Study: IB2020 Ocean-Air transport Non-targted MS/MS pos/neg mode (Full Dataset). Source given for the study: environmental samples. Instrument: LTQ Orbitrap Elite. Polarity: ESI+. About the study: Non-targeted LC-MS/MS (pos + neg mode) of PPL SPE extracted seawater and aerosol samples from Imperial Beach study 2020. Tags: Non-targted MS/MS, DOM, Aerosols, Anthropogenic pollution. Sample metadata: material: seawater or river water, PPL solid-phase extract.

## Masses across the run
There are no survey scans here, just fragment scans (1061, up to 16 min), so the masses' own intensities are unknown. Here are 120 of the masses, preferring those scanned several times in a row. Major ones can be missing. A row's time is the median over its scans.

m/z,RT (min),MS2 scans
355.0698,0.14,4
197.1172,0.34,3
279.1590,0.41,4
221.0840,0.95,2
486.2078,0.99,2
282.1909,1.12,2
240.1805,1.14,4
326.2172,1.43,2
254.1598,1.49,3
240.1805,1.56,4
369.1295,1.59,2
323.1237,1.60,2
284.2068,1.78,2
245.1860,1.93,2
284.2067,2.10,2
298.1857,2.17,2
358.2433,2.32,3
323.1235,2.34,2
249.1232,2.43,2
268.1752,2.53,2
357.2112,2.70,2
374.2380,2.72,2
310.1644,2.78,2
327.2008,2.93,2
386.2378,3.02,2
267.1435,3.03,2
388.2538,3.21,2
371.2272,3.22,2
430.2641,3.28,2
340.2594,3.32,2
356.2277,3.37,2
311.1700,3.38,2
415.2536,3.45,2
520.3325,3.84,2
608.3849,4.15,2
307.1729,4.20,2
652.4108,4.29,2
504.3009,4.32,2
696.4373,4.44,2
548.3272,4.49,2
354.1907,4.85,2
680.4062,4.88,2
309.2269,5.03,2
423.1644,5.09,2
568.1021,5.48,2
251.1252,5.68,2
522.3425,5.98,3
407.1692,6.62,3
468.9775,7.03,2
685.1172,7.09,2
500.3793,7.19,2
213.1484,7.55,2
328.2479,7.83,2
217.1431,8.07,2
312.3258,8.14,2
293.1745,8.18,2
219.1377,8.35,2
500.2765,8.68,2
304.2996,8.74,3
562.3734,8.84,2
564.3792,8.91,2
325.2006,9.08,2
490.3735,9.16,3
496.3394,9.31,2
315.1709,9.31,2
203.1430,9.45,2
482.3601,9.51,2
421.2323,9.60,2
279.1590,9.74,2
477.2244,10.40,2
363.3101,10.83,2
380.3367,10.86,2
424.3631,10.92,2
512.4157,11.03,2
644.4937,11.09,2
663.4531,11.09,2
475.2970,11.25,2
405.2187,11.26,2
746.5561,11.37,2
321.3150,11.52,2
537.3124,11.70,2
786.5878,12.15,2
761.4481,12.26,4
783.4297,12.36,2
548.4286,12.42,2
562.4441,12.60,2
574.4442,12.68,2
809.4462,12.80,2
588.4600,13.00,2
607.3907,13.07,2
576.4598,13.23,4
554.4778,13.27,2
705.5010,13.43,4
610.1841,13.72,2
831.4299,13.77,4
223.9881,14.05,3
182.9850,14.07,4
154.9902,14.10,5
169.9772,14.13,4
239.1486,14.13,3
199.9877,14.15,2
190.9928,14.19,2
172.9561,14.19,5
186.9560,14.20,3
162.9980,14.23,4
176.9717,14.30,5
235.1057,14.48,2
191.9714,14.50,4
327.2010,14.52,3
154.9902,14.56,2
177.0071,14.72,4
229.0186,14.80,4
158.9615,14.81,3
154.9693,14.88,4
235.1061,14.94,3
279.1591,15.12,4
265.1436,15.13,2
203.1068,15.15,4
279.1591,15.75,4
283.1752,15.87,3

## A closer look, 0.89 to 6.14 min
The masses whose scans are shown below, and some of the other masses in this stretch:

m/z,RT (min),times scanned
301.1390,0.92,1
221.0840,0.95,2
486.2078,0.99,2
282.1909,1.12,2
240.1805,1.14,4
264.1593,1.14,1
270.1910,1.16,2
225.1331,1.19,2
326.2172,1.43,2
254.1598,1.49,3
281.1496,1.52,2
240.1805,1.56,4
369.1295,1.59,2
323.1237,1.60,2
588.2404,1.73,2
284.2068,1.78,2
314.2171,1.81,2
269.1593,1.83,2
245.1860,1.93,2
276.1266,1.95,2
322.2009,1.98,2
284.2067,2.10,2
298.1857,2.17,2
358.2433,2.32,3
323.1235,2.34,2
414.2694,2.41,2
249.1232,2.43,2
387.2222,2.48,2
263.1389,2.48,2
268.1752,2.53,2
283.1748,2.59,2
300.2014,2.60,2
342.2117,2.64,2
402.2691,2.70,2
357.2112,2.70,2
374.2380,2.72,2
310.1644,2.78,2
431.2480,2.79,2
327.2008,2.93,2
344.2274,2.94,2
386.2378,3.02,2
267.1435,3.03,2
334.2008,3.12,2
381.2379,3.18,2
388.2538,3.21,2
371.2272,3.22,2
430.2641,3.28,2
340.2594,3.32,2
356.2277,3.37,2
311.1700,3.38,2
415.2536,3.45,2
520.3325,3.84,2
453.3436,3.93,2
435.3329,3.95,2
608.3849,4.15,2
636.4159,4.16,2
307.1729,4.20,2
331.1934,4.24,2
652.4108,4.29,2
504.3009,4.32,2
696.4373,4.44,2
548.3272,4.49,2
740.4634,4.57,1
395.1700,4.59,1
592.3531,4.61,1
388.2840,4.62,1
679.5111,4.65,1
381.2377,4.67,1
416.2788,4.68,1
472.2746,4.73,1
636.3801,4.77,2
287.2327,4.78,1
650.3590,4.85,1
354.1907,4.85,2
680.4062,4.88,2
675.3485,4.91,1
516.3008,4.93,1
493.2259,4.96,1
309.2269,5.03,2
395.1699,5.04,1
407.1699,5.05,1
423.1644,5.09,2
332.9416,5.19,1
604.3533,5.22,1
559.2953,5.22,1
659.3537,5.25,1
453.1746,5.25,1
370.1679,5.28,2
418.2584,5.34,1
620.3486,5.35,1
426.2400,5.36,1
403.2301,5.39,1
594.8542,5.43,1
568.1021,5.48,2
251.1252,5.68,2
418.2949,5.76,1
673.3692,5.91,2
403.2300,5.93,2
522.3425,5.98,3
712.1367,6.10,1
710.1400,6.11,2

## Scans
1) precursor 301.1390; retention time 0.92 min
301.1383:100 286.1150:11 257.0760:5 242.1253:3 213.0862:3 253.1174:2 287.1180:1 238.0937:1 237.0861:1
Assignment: Ion C13H21N2O6+, likely [M+H]+ of C13H20N2O6; structure open. Class: Carboxylic acids and derivatives.
Fragment ions:
  m/z 213.0862 C9H13N2O4+ (C4H8O2 lost)
  m/z 237.0861 C11H13N2O4+
  m/z 242.1253 C11H18N2O4+•
  m/z 253.1174 C12H17N2O4+ (CH4O2 lost)
  m/z 257.0760 C10H13N2O6+ (C3H8 lost)
  m/z 286.1150 C12H18N2O6+•
  m/z 301.1383 C13H21N2O6+ precursor

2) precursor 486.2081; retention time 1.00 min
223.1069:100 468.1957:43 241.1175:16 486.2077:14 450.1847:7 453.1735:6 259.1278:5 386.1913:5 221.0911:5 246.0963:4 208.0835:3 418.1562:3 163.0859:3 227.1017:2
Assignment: Best ion formula, uncertain: C21H32N3O10+.
Fragment ions:
  m/z 221.0911 C11H13N2O3+
  m/z 223.1069 C11H15N2O3+
  m/z 241.1175 C11H17N2O4+
  m/z 259.1278 C11H19N2O5+
  m/z 386.1913 C17H28N3O7+
  m/z 450.1847 C21H28N3O8+ (2 H2O lost)
  m/z 468.1957 C21H30N3O9+ (H2O lost)
  m/z 486.2077 C21H32N3O10+ precursor

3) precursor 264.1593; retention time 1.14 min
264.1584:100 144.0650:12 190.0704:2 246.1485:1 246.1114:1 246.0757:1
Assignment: Ion C15H22NO3+, likely [M+H]+ of C15H21NO3; structure open.
Fragment ions:
  m/z 144.0650 C6H10NO3+
  m/z 246.1485 C15H20NO2+ (H2O lost)
  m/z 264.1584 C15H22NO3+ precursor

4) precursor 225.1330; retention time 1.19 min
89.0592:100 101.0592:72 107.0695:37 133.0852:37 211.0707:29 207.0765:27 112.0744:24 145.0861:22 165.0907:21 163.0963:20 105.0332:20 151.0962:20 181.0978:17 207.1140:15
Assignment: Fragments with one fitting formula: 133.0852 C6H13O3+, 107.0695 C4H11O3+, 89.0592 C4H9O2+. Possible markers: 133.0852 (polyethylene glycol unit), 89.0592 (polyethylene glycol unit).

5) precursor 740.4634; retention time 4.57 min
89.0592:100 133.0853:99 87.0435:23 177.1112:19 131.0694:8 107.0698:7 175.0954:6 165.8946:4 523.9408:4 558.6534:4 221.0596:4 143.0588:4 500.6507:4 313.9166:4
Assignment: Likely HO-PEG16-OH, OCCOCCOCCOCCOCCOCCOCCOCCOCCOCCOCCOCCOCCOCCOCCOCCO (C32H66O17, [M+NH4]+). Class: Organooxygen compounds.
Possible structures for C32H66O17 [M+NH4]+ (probability):
  HO-PEG16-OH, OCCOCCOCCOCCOCCOCCOCCOCCOCCOCCOCCOCCOCCOCCOCCOCCO: 82%
  none of these: 18%
Fragment ions:
  m/z 87.0435 C4H7O2+
  m/z 89.0592 C4H9O2+
  m/z 107.0698 C4H11O3+
  m/z 131.0694 C6H11O3+
  m/z 133.0853 C6H13O3+
  m/z 175.0954 C8H15O4+
  m/z 177.1112 C8H17O4+
  m/z 221.0596 C15H9O2+

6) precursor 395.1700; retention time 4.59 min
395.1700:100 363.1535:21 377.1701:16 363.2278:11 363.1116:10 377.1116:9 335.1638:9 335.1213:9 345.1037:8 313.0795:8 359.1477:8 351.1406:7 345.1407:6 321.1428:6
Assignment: Composition C20H27O8+; not identified further. A better scan would help confirm this.

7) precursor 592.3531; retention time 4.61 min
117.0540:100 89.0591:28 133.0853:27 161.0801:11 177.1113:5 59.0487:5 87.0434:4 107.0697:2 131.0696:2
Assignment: Likely COC(=O)COCCOCCOCCOCCOCCOCCOCCOCCOCCOCCOCCO (C25H50O14, [M+NH4]+). Class: Carboxylic acids and derivatives.
Possible structures for C25H50O14 [M+NH4]+ (probability):
  COC(=O)COCCOCCOCCOCCOCCOCCOCCOCCOCCOCCOCCO: 74%
  none of these: 26%
Fragment ions:
  m/z 59.0487 C3H7O+
  m/z 87.0434 C4H7O2+
  m/z 89.0591 C4H9O2+
  m/z 117.0540 C5H9O3+
  m/z 133.0853 C6H13O3+
  m/z 161.0801 C7H13O4+
  m/z 177.1113 C8H17O4+

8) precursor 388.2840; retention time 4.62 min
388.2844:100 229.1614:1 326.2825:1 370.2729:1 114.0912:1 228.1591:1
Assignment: Composition C24H38NO3+; not identified further.
Possible structures for C24H37NO3 [M+H]+ (probability):
  COc1c(CCCCCCCCCCCC(C)(C)O)[nH]c2ccccc2c1=O: 11%
  CC12CCC3C(CCC4CC5OC5CC43C)C1CC(N1CCC(O)CC1)C2=O: 4%
  C#CC1(C)CCC=CC1C=C(C)C=CC(C)C(O)C(C)C(O)C(C)NC(C)=O: 3%
  none of these: 82%
Fragment ions:
  m/z 114.0912 C6H12NO+
  m/z 228.1591 C12H22NO3+
  m/z 326.2825 C23H36N+ (CH2O3 lost)
  m/z 370.2729 C24H36NO2+ (H2O lost)
  m/z 388.2844 C24H38NO3+ precursor

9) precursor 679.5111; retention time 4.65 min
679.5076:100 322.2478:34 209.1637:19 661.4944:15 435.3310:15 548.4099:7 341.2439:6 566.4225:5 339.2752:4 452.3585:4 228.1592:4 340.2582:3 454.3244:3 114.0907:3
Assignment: Best ion formula, uncertain: C36H67N6O6+.
Fragment ions:
  m/z 114.0907 C6H12NO+
  m/z 209.1637 C12H21N2O+
  m/z 228.1592 C12H22NO3+
  m/z 322.2478 C18H32N3O2+
  m/z 340.2582 C18H34N3O3+
  m/z 341.2439 C19H29N6+
  m/z 435.3310 C24H43N4O3+
  m/z 454.3244 C24H44N3O5+
  m/z 679.5076 C36H67N6O6+ precursor

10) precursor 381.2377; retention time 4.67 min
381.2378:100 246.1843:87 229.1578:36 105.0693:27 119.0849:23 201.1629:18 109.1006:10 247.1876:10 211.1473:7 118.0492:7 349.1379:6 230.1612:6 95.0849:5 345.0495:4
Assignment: Candidate ion formulas, none certain: C20H33N2O5+, score 0.84. Top candidate: [M+H]+ of C20H32N2O5. Under C20H33N2O5+: peaks explained: 246.1843 C16H24NO+, 229.1578 C16H21O+, 201.1629 C15H21+, 119.0849 C9H11+, 118.0492 C4H8NO3+, 109.1006 C8H13+, 105.0693 C8H9+, 95.0849 C7H11+.

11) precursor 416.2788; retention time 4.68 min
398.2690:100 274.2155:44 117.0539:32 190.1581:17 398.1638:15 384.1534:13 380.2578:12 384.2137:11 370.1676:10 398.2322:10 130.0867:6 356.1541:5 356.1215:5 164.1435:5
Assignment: Fragments with one fitting formula: 117.0539 C5H9O3+.

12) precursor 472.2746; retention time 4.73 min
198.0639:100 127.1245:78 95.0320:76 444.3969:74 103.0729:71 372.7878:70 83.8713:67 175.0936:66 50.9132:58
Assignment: Composition C20H42NO11+; not identified further. A better scan would help confirm this.

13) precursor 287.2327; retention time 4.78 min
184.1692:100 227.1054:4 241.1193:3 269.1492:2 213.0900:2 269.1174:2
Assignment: Best ion formula, uncertain: C15H31N2O3+. Class: Carboxylic acids and derivatives.
Possible structures for C15H30N2O3 [M+H]+ (probability):
  carboxymethyl-dimethyl-[3-(octanoylamino)propyl]azanium, CCCCCCCC(=O)NCCC[N+](C)(C)CC(=O)[O-]: 49%
  none of these: 51%
Fragment ions:
  m/z 184.1692 C11H22NO+

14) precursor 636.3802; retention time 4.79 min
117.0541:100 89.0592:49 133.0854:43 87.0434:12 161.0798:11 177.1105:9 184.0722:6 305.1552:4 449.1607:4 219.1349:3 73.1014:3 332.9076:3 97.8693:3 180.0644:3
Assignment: Likely COC(=O)COCCOCCOCCOCCOCCOCCOCCOCCOCCOCCOCCOCCO (C27H54O15, [M+NH4]+). Class: Carboxylic acids and derivatives.
Possible structures for C27H54O15 [M+NH4]+ (probability):
  COC(=O)COCCOCCOCCOCCOCCOCCOCCOCCOCCOCCOCCOCCO: 73%
  O=C(O)CCOCCOCCOCCOCCOCCOCCOCCOCCOCCOCCOCCOCCO: 6%
  none of these: 21%
Fragment ions:
  m/z 87.0434 C4H7O2+
  m/z 89.0592 C4H9O2+
  m/z 117.0541 C5H9O3+
  m/z 133.0854 C6H13O3+
  m/z 161.0798 C7H13O4+
  m/z 177.1105 C8H17O4+

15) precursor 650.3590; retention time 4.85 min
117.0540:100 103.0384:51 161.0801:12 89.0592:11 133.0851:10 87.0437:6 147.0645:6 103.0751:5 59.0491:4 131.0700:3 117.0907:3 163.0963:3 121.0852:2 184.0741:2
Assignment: Likely COC(=O)COCCOCCOCCOCCOCCOCCOCCOCCOCCOCCOCCOCC(=O)O (C27H52O16, [M+NH4]+). Class: Carboxylic acids and derivatives.
Possible structures for C27H52O16 [M+NH4]+ (probability):
  COC(=O)COCCOCCOCCOCCOCCOCCOCCOCCOCCOCCOCCOCC(=O)O: 71%
  none of these: 29%
Fragment ions:
  m/z 59.0491 C3H7O+
  m/z 87.0437 C4H7O2+
  m/z 89.0592 C4H9O2+
  m/z 103.0384 C4H7O3+
  m/z 103.0751 C5H11O2+
  m/z 117.0540 C5H9O3+
  m/z 133.0851 C6H13O3+
  m/z 147.0645 C6H11O4+
  m/z 161.0801 C7H13O4+

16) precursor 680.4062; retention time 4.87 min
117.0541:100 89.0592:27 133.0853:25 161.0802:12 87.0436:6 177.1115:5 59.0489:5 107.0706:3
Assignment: Tentatively COC(=O)COCCOCCOCCOCCOCCOCCOCCOCCOCCOCCOCCOCCOCCO (C29H58O16, [M+NH4]+). Class: Carboxylic acids and derivatives.
Possible structures for C29H58O16 [M+NH4]+ (probability):
  COC(=O)COCCOCCOCCOCCOCCOCCOCCOCCOCCOCCOCCOCCOCCO: 68%
  O=C(O)CCOCCOCCOCCOCCOCCOCCOCCOCCOCCOCCOCCOCCOCCO: 3%
  none of these: 29%
Fragment ions:
  m/z 59.0489 C3H7O+
  m/z 87.0436 C4H7O2+
  m/z 89.0592 C4H9O2+
  m/z 117.0541 C5H9O3+
  m/z 133.0853 C6H13O3+
  m/z 161.0802 C7H13O4+
  m/z 177.1115 C8H17O4+

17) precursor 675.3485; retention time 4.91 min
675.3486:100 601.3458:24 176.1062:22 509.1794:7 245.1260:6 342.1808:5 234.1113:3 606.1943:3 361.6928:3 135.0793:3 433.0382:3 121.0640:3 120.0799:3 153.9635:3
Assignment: Mass differences fit C2H2O3 to 601.3458. Fragments with one fitting formula: 121.0640 C8H9O+, 120.0799 C8H10N+.

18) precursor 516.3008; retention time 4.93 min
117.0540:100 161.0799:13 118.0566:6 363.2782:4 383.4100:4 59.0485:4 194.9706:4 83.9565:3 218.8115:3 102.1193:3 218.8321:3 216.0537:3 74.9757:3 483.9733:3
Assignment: Ion C22H46NO12+, likely [M+NH4]+ of C22H42O12; structure open. A better scan would help confirm this.
Fragment ions:
  m/z 117.0540 C5H9O3+
  m/z 161.0799 C7H13O4+

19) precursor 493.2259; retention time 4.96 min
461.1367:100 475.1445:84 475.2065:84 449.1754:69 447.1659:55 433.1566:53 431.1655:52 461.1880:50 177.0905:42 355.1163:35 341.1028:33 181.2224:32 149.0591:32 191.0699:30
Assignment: Best ion formula, uncertain: C20H38NaO12+. This ion alone may not settle the call.

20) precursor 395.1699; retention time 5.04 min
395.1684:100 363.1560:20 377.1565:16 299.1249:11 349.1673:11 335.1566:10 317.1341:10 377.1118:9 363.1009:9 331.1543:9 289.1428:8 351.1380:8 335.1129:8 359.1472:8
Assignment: Composition C20H27O8+; not identified further. A better scan would help confirm this.

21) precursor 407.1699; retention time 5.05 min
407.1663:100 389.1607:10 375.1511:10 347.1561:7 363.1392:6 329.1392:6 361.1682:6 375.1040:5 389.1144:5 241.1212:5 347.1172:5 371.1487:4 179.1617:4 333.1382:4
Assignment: Ion C21H27O8+, likely [M+H]+ of C21H26O8; structure open.

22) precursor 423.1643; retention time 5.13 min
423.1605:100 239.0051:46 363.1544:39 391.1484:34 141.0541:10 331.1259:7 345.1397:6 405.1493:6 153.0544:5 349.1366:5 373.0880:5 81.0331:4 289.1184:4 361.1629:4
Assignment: Composition C21H27O9+; not identified further. A better scan would help confirm this.

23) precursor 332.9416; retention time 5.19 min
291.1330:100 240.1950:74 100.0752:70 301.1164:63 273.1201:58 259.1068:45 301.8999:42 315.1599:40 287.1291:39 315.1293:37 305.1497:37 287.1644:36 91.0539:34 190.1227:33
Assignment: Fragments with one fitting formula: 100.0752 C5H10NO+, 91.0539 C7H7+. Possible markers: 91.0539 (benzyl or tropylium).

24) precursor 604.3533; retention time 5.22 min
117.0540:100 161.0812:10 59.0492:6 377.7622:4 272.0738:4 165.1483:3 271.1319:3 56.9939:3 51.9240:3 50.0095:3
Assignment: Ion C26H54NO14+, likely [M+NH4]+ of C26H50O14; structure open. Class: Carboxylic acids and derivatives. A better scan would help confirm this.
Possible structures for C26H50O14 [M+NH4]+ (probability):
  CCOC(=O)CCOCCOCCOCCOCCOCCOCCOCCOCCOCCOCC(=O)OC: 42%
  COC(=O)CCOCCOCCOCCOCCOCCOCCOCCOCCOCCOCCC(=O)OC: 12%
  none of these: 46%
Fragment ions:
  m/z 59.0492 C3H7O+
  m/z 117.0540 C5H9O3+

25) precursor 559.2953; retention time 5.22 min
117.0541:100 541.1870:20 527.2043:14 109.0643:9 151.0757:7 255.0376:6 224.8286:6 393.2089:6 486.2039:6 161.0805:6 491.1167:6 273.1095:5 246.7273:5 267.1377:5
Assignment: Likely O=C(O)CCOCCOCCOCCOCCOCCOCCOCCOCCOCCOCCC(=O)O (C24H46O14, [M+H]+). Class: Carboxylic acids and derivatives.
Possible structures for C24H46O14 [M+H]+ (probability):
  O=C(O)CCOCCOCCOCCOCCOCCOCCOCCOCCOCCOCCC(=O)O: 70%
  none of these: 30%
Fragment ions:
  m/z 109.0643 C7H9O+
  m/z 117.0541 C5H9O3+
  m/z 161.0805 C7H13O4+
  m/z 393.2089 C18H33O9+

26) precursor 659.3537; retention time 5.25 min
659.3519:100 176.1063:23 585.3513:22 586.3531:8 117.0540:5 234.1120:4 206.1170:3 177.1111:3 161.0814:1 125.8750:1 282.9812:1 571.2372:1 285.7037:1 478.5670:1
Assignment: Mass differences fit C2H2O3 to 585.3513. Fragments with one fitting formula: 117.0540 C5H9O3+.

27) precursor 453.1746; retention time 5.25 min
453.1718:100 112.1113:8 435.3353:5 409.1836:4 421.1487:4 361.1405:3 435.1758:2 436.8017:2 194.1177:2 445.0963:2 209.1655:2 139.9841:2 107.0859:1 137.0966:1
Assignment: Mass differences fit CO2 to 409.1836. Fragments with one fitting formula: 112.1113 C7H14N+.

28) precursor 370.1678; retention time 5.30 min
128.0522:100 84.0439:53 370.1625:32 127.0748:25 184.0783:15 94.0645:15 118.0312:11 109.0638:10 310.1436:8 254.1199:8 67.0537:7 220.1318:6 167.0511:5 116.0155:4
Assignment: Ion C18H28NO5S+, likely [M+H]+ of C18H27NO5S; structure open.
Fragment ions:
  m/z 67.0537 C5H7+
  m/z 84.0439 C4H6NO+
  m/z 94.0645 C6H8N+
  m/z 109.0638 C7H9O+
  m/z 116.0155 C4H6NOS+
  m/z 118.0312 C4H8NOS+
  m/z 127.0748 C7H11O2+
  m/z 128.0522 C6H10NS+
  m/z 167.0511 C9H11OS+
  m/z 184.0783 C9H14NOS+
  m/z 220.1318 C13H18NO2+
  m/z 254.1199 C13H20NO2S+
  m/z 370.1625 C18H28NO5S+ precursor

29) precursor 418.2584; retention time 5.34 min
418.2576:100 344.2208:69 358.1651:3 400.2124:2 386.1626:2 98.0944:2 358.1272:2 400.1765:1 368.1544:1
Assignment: Ion C24H36NO5+, likely [M+H]+ of C24H35NO5; structure open.
Fragment ions:
  m/z 344.2208 C21H30NO3+ (C3H6O2 lost)
  m/z 418.2576 C24H36NO5+ precursor

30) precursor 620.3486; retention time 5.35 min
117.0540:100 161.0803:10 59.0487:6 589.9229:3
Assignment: Tentatively COC(=O)COCCOCCOCCOCCOCCOCCOCCOCCOCCOCCOCC(=O)OC (C26H50O15, [M+NH4]+). Class: Carboxylic acids and derivatives.
Possible structures for C26H50O15 [M+NH4]+ (probability):
  COC(=O)COCCOCCOCCOCCOCCOCCOCCOCCOCCOCCOCC(=O)OC: 60%
  O=C(O)CCOCCOCCOCCOCCOCCOCCOCCOCCOCCOCCOCCC(=O)O: 4%
  none of these: 36%
Fragment ions:
  m/z 59.0487 C3H7O+
  m/z 117.0540 C5H9O3+
  m/z 161.0803 C7H13O4+

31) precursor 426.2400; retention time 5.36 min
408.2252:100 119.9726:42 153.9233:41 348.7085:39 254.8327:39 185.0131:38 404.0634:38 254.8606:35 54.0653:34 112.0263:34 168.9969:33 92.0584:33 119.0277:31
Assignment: Best ion formula, uncertain: C23H37ClNO4+. A better scan would help confirm this.

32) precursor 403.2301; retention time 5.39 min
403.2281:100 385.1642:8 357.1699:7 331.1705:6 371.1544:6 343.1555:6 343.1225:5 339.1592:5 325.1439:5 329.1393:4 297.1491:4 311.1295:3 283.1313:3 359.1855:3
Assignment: Best ion formula, uncertain: C18H36NaO8+. A better scan would help confirm this.

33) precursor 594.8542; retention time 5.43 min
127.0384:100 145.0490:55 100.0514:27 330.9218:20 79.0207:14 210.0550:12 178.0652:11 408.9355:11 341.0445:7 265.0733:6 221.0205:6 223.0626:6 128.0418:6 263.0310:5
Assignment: Fragments with one fitting formula: 145.0490 C6H9O4+, 127.0384 C6H7O3+.

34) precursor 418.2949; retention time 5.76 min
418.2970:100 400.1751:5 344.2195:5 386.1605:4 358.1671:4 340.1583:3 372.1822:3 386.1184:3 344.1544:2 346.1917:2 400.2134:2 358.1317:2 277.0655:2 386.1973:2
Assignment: No annotation.

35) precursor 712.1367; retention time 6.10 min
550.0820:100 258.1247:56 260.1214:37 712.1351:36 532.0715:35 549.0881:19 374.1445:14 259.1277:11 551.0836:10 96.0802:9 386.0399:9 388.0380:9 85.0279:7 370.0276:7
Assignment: Mass differences fit C6H10O5 to 550.0820, C6H12O6 to 532.0715. Fragments with one fitting formula: 96.0802 C6H10N+, 85.0279 C4H5O2+.

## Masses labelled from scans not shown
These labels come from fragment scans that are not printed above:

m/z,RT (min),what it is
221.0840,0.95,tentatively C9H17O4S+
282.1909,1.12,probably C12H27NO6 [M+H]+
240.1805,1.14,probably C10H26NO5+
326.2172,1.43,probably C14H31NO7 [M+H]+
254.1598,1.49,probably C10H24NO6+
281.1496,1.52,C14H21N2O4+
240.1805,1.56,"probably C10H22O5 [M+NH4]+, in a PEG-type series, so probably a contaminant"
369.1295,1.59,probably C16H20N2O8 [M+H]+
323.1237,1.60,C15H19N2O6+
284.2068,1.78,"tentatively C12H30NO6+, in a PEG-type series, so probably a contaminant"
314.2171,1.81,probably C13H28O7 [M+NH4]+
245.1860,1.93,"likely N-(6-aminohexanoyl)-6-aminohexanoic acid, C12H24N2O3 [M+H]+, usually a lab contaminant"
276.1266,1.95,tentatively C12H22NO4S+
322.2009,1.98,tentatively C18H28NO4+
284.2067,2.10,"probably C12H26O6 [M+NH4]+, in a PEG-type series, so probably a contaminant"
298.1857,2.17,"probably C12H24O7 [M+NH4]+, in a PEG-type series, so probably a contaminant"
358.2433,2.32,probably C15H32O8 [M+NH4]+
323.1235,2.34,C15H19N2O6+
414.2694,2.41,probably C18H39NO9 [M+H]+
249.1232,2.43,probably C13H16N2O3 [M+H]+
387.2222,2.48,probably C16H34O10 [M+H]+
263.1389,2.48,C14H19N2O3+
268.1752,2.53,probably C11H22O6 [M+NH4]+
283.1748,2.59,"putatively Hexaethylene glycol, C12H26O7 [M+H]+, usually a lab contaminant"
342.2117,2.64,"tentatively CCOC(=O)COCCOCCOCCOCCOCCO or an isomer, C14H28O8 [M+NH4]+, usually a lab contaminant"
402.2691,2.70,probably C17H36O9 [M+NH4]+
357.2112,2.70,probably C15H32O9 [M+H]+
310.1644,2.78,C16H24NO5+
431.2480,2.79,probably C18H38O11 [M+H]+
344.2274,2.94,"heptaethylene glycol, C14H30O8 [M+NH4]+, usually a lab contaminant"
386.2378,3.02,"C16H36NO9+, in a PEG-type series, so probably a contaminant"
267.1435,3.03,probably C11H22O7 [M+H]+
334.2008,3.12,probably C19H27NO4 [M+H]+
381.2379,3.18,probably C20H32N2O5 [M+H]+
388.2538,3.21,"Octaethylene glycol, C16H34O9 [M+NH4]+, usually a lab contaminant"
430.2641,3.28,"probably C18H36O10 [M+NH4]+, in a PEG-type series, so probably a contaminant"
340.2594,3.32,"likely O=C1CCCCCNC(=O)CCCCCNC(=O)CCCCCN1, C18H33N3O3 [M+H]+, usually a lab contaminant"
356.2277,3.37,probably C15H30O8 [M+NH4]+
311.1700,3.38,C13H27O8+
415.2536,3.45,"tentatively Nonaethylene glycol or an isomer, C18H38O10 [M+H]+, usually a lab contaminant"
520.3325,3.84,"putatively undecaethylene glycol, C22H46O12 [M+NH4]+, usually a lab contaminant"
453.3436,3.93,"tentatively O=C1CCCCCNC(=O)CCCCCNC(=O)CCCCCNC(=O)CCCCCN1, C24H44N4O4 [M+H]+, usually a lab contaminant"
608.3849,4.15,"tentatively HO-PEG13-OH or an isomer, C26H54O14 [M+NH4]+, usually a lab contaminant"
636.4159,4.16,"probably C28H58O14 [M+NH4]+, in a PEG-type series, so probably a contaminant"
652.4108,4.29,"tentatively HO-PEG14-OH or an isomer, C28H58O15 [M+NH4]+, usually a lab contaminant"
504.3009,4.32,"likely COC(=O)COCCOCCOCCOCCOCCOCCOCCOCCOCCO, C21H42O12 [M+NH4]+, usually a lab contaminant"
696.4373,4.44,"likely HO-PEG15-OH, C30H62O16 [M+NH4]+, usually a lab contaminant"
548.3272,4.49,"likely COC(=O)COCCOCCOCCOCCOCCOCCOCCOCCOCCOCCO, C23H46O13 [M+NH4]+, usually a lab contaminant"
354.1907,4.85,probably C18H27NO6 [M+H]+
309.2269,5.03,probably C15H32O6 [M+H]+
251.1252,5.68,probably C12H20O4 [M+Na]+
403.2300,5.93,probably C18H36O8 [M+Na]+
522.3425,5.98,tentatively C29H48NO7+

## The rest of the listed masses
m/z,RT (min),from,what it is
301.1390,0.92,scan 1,probably C13H20N2O6 [M+H]+
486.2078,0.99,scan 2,tentatively C21H32N3O10+
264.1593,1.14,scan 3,probably C15H21NO3 [M+H]+
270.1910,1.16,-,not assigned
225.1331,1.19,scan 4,not assigned
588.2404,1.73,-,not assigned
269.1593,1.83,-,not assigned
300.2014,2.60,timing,"probably [M+NH4]+ of the molecule that gives 283.1748 (putatively Hexaethylene glycol), usually a lab contaminant"
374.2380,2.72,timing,probably [M+NH4]+ of the molecule that gives 357.2112 (C15H32O9)
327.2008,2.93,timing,"probably [M+H]+ of the molecule that gives 344.2274 (heptaethylene glycol), usually a lab contaminant"
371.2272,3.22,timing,"probably [M+H]+ of the molecule that gives 388.2538 (Octaethylene glycol), usually a lab contaminant"
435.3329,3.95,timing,"probably [M+H-H2O]+ of the molecule that gives 453.3436 (tentatively O=C1CCCCCNC(=O)CCCCCNC(=O)CCCCCNC(=O)CCCCCN1), usually a lab contaminant"
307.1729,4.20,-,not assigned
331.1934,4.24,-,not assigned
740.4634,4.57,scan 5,"likely HO-PEG16-OH, C32H66O17 [M+NH4]+, usually a lab contaminant"
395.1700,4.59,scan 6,probably C20H27O8+
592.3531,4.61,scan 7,"likely COC(=O)COCCOCCOCCOCCOCCOCCOCCOCCOCCOCCOCCO, C25H50O14 [M+NH4]+, usually a lab contaminant"
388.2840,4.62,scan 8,C24H38NO3+
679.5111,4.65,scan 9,tentatively C36H67N6O6+
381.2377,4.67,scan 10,not assigned
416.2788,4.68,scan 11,not assigned
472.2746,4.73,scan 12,"probably C20H42NO11+, in a PEG-type series, so probably a contaminant"
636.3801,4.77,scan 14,"likely COC(=O)COCCOCCOCCOCCOCCOCCOCCOCCOCCOCCOCCOCCO, C27H54O15 [M+NH4]+, usually a lab contaminant"
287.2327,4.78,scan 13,tentatively C15H31N2O3+
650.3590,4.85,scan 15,"likely COC(=O)COCCOCCOCCOCCOCCOCCOCCOCCOCCOCCOCCOCC(=O)O, C27H52O16 [M+NH4]+, usually a lab contaminant"
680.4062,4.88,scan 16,"tentatively COC(=O)COCCOCCOCCOCCOCCOCCOCCOCCOCCOCCOCCOCCOCCO, C29H58O16 [M+NH4]+, usually a lab contaminant"
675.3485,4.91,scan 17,not assigned
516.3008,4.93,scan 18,"probably C22H42O12 [M+NH4]+, in a PEG-type series, so probably a contaminant"
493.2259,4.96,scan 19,tentatively C20H38NaO12+
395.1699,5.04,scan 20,probably C20H27O8+
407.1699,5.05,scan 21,probably C21H26O8 [M+H]+
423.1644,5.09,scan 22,probably C21H27O9+
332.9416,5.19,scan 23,not assigned
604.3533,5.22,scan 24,probably C26H50O14 [M+NH4]+
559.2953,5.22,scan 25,"likely O=C(O)CCOCCOCCOCCOCCOCCOCCOCCOCCOCCOCCC(=O)O, C24H46O14 [M+H]+, usually a lab contaminant"
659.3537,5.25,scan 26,not assigned
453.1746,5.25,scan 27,not assigned
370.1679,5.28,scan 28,probably C18H27NO5S [M+H]+
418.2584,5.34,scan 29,probably C24H35NO5 [M+H]+
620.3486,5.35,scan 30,"tentatively COC(=O)COCCOCCOCCOCCOCCOCCOCCOCCOCCOCCOCC(=O)OC, C26H50O15 [M+NH4]+, usually a lab contaminant"
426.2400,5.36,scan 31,tentatively C23H37ClNO4+
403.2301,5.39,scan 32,tentatively C18H36NaO8+
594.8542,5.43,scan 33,not assigned
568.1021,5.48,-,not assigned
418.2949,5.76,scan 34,not assigned
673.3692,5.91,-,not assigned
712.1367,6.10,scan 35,not assigned
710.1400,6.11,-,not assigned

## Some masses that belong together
- At 2.59 min, 2 masses probably come from one molecule, putatively Hexaethylene glycol (C12H26O7), usually a lab contaminant: 283.1748 [M+H]+ and 300.2014 [M+NH4]+.
- At 2.70 min, 2 masses probably come from one molecule, C15H32O9: 357.2112 [M+H]+ and 374.2380 [M+NH4]+.
- At 2.94 min, 2 masses probably come from one molecule, heptaethylene glycol (C14H30O8), usually a lab contaminant: 344.2274 [M+NH4]+ and 327.2008 [M+H]+.
- At 3.21 min, 2 masses probably come from one molecule, Octaethylene glycol (C16H34O9), usually a lab contaminant: 388.2538 [M+NH4]+ and 371.2272 [M+H]+.
- At 3.93 min, 2 masses probably come from one molecule, tentatively O=C1CCCCCNC(=O)CCCCCNC(=O)CCCCCNC(=O)CCCCCN1 (C24H44N4O4), usually a lab contaminant: 453.3436 [M+H]+ and 435.3329 [M+H-H2O]+.